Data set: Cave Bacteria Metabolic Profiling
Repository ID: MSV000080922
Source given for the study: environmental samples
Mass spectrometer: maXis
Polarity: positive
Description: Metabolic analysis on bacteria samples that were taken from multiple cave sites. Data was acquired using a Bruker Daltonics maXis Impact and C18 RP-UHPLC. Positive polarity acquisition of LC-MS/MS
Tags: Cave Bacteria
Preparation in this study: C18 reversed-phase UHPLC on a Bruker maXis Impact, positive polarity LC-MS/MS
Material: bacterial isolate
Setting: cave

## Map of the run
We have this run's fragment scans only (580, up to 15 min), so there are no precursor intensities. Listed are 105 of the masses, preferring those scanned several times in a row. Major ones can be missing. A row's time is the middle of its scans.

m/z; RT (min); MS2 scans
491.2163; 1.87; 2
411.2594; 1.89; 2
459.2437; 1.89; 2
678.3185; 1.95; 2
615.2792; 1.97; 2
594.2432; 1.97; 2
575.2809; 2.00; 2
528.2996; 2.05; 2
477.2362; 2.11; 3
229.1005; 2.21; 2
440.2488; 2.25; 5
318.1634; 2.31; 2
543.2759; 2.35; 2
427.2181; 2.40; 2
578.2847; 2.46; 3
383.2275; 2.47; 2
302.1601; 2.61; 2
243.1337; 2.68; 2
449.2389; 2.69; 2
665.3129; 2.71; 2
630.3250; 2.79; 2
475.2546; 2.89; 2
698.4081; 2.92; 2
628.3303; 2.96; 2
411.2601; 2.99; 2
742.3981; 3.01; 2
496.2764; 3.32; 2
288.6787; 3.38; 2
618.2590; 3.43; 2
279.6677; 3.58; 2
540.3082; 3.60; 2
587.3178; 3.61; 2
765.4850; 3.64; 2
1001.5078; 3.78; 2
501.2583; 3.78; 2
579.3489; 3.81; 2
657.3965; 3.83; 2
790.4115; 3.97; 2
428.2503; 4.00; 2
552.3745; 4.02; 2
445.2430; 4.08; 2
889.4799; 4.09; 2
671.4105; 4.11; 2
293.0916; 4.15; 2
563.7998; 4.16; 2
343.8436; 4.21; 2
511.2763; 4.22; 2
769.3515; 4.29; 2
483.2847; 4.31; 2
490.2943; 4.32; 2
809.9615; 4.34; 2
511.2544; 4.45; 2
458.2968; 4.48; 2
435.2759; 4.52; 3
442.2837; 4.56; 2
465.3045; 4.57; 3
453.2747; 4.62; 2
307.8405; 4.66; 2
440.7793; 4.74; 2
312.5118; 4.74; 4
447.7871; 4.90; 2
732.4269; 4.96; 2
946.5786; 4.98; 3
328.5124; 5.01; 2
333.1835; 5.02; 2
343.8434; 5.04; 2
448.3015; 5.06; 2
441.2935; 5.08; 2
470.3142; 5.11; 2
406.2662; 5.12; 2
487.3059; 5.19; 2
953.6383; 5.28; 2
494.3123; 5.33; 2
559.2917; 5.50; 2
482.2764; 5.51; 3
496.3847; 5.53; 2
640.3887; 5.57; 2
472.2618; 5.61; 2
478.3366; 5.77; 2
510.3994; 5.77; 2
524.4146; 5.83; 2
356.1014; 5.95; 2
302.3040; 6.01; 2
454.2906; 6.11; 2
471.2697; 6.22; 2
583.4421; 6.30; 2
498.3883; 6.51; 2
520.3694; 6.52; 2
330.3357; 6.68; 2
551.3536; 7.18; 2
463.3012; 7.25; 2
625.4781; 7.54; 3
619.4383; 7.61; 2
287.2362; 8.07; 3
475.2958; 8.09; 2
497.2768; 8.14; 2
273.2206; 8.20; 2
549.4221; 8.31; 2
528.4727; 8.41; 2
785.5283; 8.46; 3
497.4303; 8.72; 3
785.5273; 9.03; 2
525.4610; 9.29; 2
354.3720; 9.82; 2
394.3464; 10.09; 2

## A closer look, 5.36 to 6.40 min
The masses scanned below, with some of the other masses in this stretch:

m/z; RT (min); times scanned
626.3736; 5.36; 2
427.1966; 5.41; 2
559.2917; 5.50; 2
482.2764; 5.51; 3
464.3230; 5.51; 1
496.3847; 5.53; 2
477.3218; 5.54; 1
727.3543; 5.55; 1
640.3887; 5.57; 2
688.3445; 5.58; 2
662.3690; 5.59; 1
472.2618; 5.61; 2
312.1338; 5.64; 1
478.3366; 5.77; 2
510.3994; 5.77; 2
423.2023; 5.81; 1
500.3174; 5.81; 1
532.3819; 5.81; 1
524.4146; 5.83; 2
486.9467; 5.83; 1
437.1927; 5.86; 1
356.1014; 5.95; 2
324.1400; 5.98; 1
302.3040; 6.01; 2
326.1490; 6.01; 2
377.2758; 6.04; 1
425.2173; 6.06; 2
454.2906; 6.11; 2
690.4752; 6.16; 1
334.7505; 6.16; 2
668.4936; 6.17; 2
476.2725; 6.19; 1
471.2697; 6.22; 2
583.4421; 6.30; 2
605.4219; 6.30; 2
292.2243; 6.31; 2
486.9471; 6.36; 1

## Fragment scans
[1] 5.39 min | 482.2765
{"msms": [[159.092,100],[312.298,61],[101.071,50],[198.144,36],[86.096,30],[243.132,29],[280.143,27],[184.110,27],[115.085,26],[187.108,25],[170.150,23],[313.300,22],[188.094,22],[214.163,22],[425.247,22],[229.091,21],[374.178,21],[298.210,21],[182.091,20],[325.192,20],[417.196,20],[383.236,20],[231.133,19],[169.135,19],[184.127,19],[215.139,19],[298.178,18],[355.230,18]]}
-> Low-mass fragments fit 115.085 C5H11N2O+, 101.071 C4H9N2O+, 86.096 C5H12N+. Possible markers: 86.096 (leucine or isoleucine immonium). No formula scored well. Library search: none.

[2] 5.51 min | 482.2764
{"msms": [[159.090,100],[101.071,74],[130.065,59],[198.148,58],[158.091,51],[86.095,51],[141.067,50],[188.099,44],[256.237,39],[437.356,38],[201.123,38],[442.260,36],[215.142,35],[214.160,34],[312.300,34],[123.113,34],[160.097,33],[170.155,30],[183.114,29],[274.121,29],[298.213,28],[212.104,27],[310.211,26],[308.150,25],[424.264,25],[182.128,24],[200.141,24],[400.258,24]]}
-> Low-mass fragments fit 101.071 C4H9N2O+, 86.095 C5H12N+. Possible markers: 86.095 (leucine or isoleucine immonium). No formula scored well. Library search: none.

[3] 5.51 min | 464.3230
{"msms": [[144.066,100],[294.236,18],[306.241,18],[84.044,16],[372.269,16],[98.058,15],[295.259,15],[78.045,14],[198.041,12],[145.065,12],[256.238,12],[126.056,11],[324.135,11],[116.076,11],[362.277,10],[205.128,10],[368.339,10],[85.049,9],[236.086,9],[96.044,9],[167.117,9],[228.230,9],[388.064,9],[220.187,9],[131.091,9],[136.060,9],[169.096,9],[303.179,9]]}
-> C23H46NO8+; most likely C23H45NO8 as [M+H]+. No structure assigned. Class: Organooxygen compounds. This scan alone may not settle the call.
Structure candidates for C23H45NO8 [M+H]+, most likely first: CCCCCCCCCCCCCC(=O)NC1C(OCC(O)CO)OC(CO)C(O)C1O (in silico): 12% | something else: 88%
Annotated peaks: m/z 84.044 C4H6NO+ | m/z 96.044 C5H6NO+ | m/z 126.056 C6H8NO2+ | m/z 136.060 C4H10NO4+ | m/z 144.066 C6H10NO3+ | m/z 145.065 C10H9O+ | m/z 198.041 C8H8NO5+ | m/z 228.230 C14H30NO+ | m/z 303.179 C15H27O6+

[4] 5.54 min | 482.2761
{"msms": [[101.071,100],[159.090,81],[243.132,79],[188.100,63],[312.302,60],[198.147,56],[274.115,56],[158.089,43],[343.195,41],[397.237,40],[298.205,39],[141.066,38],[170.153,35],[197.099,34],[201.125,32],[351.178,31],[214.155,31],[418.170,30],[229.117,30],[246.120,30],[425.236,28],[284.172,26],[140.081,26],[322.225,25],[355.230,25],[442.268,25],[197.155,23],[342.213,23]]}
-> Low-mass fragments fit 101.071 C4H9N2O+. No formula scored well. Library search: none.

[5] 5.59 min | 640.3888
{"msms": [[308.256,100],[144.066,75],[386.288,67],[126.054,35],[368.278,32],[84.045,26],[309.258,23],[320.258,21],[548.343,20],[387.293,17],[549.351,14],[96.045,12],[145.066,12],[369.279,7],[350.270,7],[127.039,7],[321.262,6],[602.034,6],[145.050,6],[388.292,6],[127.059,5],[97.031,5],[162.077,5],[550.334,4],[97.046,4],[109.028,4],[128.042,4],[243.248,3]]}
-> C30H58NO13+; most likely C30H57NO13 as [M+H]+. No structure assigned.
Annotated peaks: m/z 84.045 C4H6NO+ | m/z 96.045 C5H6NO+ | m/z 126.054 C6H8NO2+ | m/z 127.039 C6H7O3+ | m/z 144.066 C6H10NO3+ | m/z 145.050 C6H9O4+ | m/z 162.077 C6H12NO4+ | m/z 308.256 C19H34NO2+ | m/z 320.258 C20H34NO2+ | m/z 350.270 C21H36NO3+ | m/z 368.278 C21H38NO4+ | m/z 386.288 C21H40NO5+ | m/z 548.343 C27H50NO10+ loss of C3H8O3 | m/z 550.334 C30H48NO8+

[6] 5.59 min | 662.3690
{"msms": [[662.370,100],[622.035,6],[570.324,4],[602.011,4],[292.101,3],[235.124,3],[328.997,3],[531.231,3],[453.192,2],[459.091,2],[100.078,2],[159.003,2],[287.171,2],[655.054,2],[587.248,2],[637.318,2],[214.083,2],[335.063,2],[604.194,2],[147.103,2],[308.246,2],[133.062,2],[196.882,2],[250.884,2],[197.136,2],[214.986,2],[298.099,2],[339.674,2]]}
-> Comes out with scan 5, and together they fit one molecule, C30H57NO13, as [M+H]+ there and [M+Na]+ here. So this ion is probably C30H57NNaO13+.

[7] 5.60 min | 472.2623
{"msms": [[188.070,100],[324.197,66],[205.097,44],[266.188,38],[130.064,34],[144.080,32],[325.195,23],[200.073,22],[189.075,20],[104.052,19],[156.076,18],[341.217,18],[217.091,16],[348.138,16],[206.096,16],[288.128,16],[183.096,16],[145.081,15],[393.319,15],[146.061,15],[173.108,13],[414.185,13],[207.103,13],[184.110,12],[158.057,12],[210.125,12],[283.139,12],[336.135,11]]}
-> Ranked ion formulas (unconfirmed): C26H38N3O3S+ 0.11. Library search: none.

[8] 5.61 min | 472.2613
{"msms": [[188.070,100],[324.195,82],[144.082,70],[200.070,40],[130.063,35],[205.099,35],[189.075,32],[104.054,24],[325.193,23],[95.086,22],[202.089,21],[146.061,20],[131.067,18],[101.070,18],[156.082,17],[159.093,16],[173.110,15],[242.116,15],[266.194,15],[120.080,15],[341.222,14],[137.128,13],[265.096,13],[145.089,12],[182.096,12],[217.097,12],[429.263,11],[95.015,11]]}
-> Low-mass fragments fit 101.070 C4H9N2O+, 95.086 C7H11+. No formula scored well. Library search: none.

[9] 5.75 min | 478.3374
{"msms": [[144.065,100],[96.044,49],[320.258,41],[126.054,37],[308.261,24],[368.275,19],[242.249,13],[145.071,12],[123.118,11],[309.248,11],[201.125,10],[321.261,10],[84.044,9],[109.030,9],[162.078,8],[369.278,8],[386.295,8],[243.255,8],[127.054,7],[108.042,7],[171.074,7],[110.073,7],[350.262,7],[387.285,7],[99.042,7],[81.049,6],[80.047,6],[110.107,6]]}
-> Low-mass fragments fit 123.118 C9H15+. No formula scored well. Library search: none.

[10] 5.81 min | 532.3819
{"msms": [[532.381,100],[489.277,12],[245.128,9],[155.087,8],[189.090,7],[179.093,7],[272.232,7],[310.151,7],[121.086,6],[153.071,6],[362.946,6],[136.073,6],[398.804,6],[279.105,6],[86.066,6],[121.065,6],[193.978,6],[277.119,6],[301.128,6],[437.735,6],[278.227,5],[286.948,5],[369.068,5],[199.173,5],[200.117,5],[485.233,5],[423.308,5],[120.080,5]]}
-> C27H51N5NaO4+; most likely C27H51N5O4 as [M+Na]+. No structure assigned. Class: Carboxylic acids and derivatives. Another ion of the same compound would help confirm this.
Annotated peaks: m/z 121.065 C8H9O+ | m/z 121.086 C5H13O3+ | m/z 153.071 C12H9+ | m/z 155.087 C12H11+ | m/z 179.093 C8H11N4O+ | m/z 279.105 C10H16N4NaO4+ | m/z 532.381 precursor

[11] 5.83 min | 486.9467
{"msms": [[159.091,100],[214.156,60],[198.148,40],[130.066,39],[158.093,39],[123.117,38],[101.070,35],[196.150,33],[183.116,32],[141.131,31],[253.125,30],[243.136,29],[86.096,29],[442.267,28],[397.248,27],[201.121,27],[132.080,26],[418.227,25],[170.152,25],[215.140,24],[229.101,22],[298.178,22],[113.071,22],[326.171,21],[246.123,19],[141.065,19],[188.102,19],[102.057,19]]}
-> Low-mass fragments fit 102.057 C4H8NO2+, 101.070 C4H9N2O+, 86.096 C5H12N+. Possible markers: 86.096 (leucine or isoleucine immonium). No formula scored well. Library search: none.

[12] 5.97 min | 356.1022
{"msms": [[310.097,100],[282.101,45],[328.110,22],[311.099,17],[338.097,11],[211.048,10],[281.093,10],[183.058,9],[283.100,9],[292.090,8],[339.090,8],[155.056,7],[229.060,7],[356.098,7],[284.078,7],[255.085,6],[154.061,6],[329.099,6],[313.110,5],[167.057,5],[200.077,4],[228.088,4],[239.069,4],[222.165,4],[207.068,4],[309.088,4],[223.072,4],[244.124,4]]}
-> [M+H]+ of C21H13N3O3; a weak lead is Pityriacitrin B, O=C(O)c1cc2c([nH]c3ccccc32)c(C(=O)c2c[nH]c3ccccc23)n1 or something close to it.
Structure candidates for C21H13N3O3 [M+H]+, most likely first: Pityriacitrin B, O=C(O)c1cc2c([nH]c3ccccc32)c(C(=O)c2c[nH]c3ccccc23)n1: 43% | O=C(O)c1cc2c([nH]c3ccccc32)c(=O)c(-c2c[nH]c3ccccc23)n1: 10% | something else: 47%
Annotated peaks: m/z 211.048 C12H7N2O2+ | m/z 229.060 C12H9N2O3+ | m/z 239.069 C15H11O3+ | m/z 282.101 C19H12N3+ loss of C2H2O3 | m/z 310.097 C20H12N3O+ loss of CH2O2 | m/z 328.110 C20H14N3O2+ loss of CO | m/z 338.097 C21H12N3O2+ loss of H2O

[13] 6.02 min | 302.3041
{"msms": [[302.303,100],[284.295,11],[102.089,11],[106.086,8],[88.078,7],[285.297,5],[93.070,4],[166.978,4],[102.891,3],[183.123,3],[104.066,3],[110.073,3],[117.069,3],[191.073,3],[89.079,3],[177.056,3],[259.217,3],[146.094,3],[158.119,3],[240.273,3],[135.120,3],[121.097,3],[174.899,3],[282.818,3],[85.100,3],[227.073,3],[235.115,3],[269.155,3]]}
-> Tentative composition C18H40NO2+.

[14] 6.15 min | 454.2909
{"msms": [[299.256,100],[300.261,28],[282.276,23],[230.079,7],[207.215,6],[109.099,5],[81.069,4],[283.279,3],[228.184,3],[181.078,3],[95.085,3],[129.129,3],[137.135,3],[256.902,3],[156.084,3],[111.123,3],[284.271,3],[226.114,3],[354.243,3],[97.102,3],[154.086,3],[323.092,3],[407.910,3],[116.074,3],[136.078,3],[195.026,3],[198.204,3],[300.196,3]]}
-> Tentative composition C21H45NO7P+. This scan alone may not settle the call.
Annotated peaks: m/z 282.276 C18H36NO+ | m/z 299.256 C18H35O3+

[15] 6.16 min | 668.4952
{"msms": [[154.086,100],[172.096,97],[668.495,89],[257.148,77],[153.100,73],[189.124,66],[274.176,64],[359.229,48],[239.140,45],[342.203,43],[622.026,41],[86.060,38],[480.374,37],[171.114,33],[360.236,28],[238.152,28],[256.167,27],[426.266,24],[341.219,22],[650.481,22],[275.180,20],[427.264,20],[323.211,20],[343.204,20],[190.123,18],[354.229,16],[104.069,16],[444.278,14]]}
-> C35H66N5O7+; most likely C35H65N5O7 as [M+H]+. No structure assigned.
Structure candidates for C35H65N5O7 [M+H]+, most likely first: CCCCCCCCCCCCCCC(=O)NCCCC(=O)NCCCC(=O)NCCCC(=O)NCCCC(=O)NCCCC(=O)O (in silico): 13% | something else: 87%
Annotated peaks: m/z 86.060 C4H8NO+ | m/z 154.086 C8H12NO2+ | m/z 171.114 C8H15N2O2+ | m/z 172.096 C8H14NO3+ | m/z 189.124 C8H17N2O3+ | m/z 190.123 C12H16NO+ | m/z 238.152 C7H20N5O4+ | m/z 256.167 C12H22N3O3+ | m/z 274.176 C12H24N3O4+ | m/z 427.264 C23H39O7+ | m/z 444.278 C20H38N5O6+ | m/z 650.481 C35H64N5O6+ loss of H2O | m/z 668.495 precursor

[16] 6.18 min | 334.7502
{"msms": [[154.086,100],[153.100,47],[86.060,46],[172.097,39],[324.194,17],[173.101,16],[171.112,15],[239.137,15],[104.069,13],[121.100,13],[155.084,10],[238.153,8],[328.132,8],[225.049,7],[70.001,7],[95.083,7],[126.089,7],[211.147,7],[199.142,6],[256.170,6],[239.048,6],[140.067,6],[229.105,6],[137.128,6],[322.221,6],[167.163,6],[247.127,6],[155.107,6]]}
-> Low-mass fragments fit 104.069 C4H10NO2+, 86.060 C4H8NO+. No formula scored well. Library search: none.

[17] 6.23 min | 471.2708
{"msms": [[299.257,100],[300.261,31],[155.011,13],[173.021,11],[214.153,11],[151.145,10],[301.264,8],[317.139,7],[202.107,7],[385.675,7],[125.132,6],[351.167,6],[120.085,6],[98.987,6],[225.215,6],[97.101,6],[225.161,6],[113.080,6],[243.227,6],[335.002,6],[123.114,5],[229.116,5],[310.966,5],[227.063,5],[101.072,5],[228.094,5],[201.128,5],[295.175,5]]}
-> Likely the lipid LPG 15:0 (C21H43O9P, [M+H]+).
Annotated peaks: m/z 97.101 C7H13+ | m/z 125.132 C9H17+ | m/z 155.011 C3H8O5P+ | m/z 201.128 C14H17O+ | m/z 225.161 C10H26O3P+ | m/z 299.257 C18H35O3+ | m/z 317.139 C11H26O8P+

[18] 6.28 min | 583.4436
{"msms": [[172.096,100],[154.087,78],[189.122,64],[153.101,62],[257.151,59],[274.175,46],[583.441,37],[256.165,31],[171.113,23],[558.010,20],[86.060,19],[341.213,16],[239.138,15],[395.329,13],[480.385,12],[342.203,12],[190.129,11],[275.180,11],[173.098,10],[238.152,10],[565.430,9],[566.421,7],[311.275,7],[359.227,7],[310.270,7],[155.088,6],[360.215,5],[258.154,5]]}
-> C31H59N4O6+; most likely C31H58N4O6 as [M+H]+. No structure assigned.
Structure candidates for C31H58N4O6 [M+H]+, most likely first: CCCCCCCCCCCCCCC(=O)NCCCC(=O)NCCCC(=O)NCCCC(=O)NCCCC(=O)O (in silico): 12% | something else: 88%
Annotated peaks: m/z 86.060 C4H8NO+ | m/z 153.101 C8H13N2O+ | m/z 154.087 C8H12NO2+ | m/z 171.113 C8H15N2O2+ | m/z 172.096 C8H14NO3+ | m/z 189.122 C8H17N2O3+ | m/z 239.138 C12H19N2O3+ | m/z 256.165 C12H22N3O3+ | m/z 257.151 C12H21N2O4+ | m/z 274.175 C12H24N3O4+ | m/z 311.275 C23H35+ | m/z 342.203 C16H28N3O5+ | m/z 359.227 C16H31N4O5+ | m/z 360.215 C16H30N3O6+ | m/z 480.385 C27H50N3O4+ | m/z 565.430 C31H57N4O5+ loss of H2O | m/z 566.421 C31H56N3O6+ loss of NH3 | m/z 583.441 precursor

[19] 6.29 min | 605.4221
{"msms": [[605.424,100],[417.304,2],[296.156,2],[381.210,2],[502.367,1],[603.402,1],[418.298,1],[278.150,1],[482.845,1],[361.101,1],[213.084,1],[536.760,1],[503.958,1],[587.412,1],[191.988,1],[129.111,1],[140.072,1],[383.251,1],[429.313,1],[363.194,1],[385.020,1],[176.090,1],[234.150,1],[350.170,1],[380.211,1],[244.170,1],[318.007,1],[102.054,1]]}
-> Comes out with scan 18, and the two masses fit one molecule, C31H58N4O6, as [M+H]+ there and [M+Na]+ here. That would make the ion C31H58N4NaO6+.
Annotated peaks: m/z 102.054 C4H8NO2+ | m/z 140.072 C7H10NO2+ | m/z 234.150 C14H20NO2+ | m/z 244.170 C16H22NO+ | m/z 350.170 C15H25N3NaO5+ | m/z 380.211 C20H30NO6+ | m/z 418.298 C25H40NO4+ | m/z 587.412 C31H56N4NaO5+ loss of H2O | m/z 605.424 precursor

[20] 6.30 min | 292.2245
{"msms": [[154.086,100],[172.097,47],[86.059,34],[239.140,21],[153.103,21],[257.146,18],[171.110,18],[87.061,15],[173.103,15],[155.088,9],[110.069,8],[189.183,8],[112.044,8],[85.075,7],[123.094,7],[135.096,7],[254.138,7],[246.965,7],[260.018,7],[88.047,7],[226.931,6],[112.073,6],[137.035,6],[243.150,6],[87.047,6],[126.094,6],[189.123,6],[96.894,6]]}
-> Low-mass fragments fit 86.059 C4H8NO+, 85.075 C4H9N2+. No formula scored well. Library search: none.

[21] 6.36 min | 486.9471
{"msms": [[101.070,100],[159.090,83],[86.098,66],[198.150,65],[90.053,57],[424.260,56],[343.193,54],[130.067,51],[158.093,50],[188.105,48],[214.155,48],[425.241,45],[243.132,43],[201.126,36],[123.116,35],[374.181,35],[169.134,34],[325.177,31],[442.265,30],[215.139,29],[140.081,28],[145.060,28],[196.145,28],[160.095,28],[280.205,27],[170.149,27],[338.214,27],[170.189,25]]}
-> Low-mass fragments fit 170.189 C11H24N+, 101.070 C4H9N2O+, 86.098 C5H12N+. Possible markers: 86.098 (leucine or isoleucine immonium). No formula scored well. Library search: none.

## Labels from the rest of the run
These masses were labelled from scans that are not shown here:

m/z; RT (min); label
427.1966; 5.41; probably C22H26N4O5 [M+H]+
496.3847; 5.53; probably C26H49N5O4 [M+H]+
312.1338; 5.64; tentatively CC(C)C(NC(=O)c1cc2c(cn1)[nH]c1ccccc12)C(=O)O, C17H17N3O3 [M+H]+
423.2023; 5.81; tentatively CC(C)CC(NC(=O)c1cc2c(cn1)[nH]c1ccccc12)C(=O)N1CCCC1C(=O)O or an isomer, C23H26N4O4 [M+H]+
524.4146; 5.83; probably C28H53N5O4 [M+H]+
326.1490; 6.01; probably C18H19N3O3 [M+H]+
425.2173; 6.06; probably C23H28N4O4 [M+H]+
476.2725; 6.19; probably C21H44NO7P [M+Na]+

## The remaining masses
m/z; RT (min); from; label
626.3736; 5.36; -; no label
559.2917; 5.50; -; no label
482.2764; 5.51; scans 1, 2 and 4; no label
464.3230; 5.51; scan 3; probably C23H45NO8 [M+H]+
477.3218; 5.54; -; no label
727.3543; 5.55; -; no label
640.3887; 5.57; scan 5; probably C30H57NO13 [M+H]+
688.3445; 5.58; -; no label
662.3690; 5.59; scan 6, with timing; probably [M+Na]+ of the molecule that gives 640.3887 (C30H57NO13)
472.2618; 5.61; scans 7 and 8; no label
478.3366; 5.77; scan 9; no label
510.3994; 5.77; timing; probably [M+H]+ of the molecule that gives 532.3819 (C27H51N5O4)
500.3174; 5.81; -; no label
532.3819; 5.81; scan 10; probably C27H51N5O4 [M+Na]+
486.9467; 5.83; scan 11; no label
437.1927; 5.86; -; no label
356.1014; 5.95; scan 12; tentatively Pityriacitrin B or an isomer, C21H13N3O3 [M+H]+
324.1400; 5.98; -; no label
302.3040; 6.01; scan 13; tentatively C18H40NO2+
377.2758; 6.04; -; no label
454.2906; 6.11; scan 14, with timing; probably [M+H]+ of the molecule that gives 476.2725 (C21H44NO7P)
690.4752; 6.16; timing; probably [M+Na]+ of the molecule that gives 668.4936 (C35H65N5O7)
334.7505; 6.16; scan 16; no label
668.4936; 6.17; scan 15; probably C35H65N5O7 [M+H]+
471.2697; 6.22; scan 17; likely LPG 15:0, C21H43O9P [M+H]+
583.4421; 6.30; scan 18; probably C31H58N4O6 [M+H]+
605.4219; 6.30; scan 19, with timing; probably [M+Na]+ of the molecule that gives 583.4421 (C31H58N4O6)
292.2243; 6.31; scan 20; no label
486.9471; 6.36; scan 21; no label

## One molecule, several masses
- At 5.57 min, 2 masses probably come from one molecule, C30H57NO13: 640.3887 [M+H]+ and 662.3690 [M+Na]+.
- At 5.81 min, 2 masses probably come from one molecule, C27H51N5O4: 532.3819 [M+Na]+ and 510.3994 [M+H]+.
- At 6.17 min, 2 masses probably come from one molecule, C35H65N5O7: 668.4936 [M+H]+ and 690.4752 [M+Na]+.
- At 6.19 min, 2 masses probably come from one molecule, C21H44NO7P: 476.2725 [M+Na]+ and 454.2906 [M+H]+.
- At 6.30 min, 2 masses probably come from one molecule, C31H58N4O6: 583.4421 [M+H]+ and 605.4219 [M+Na]+.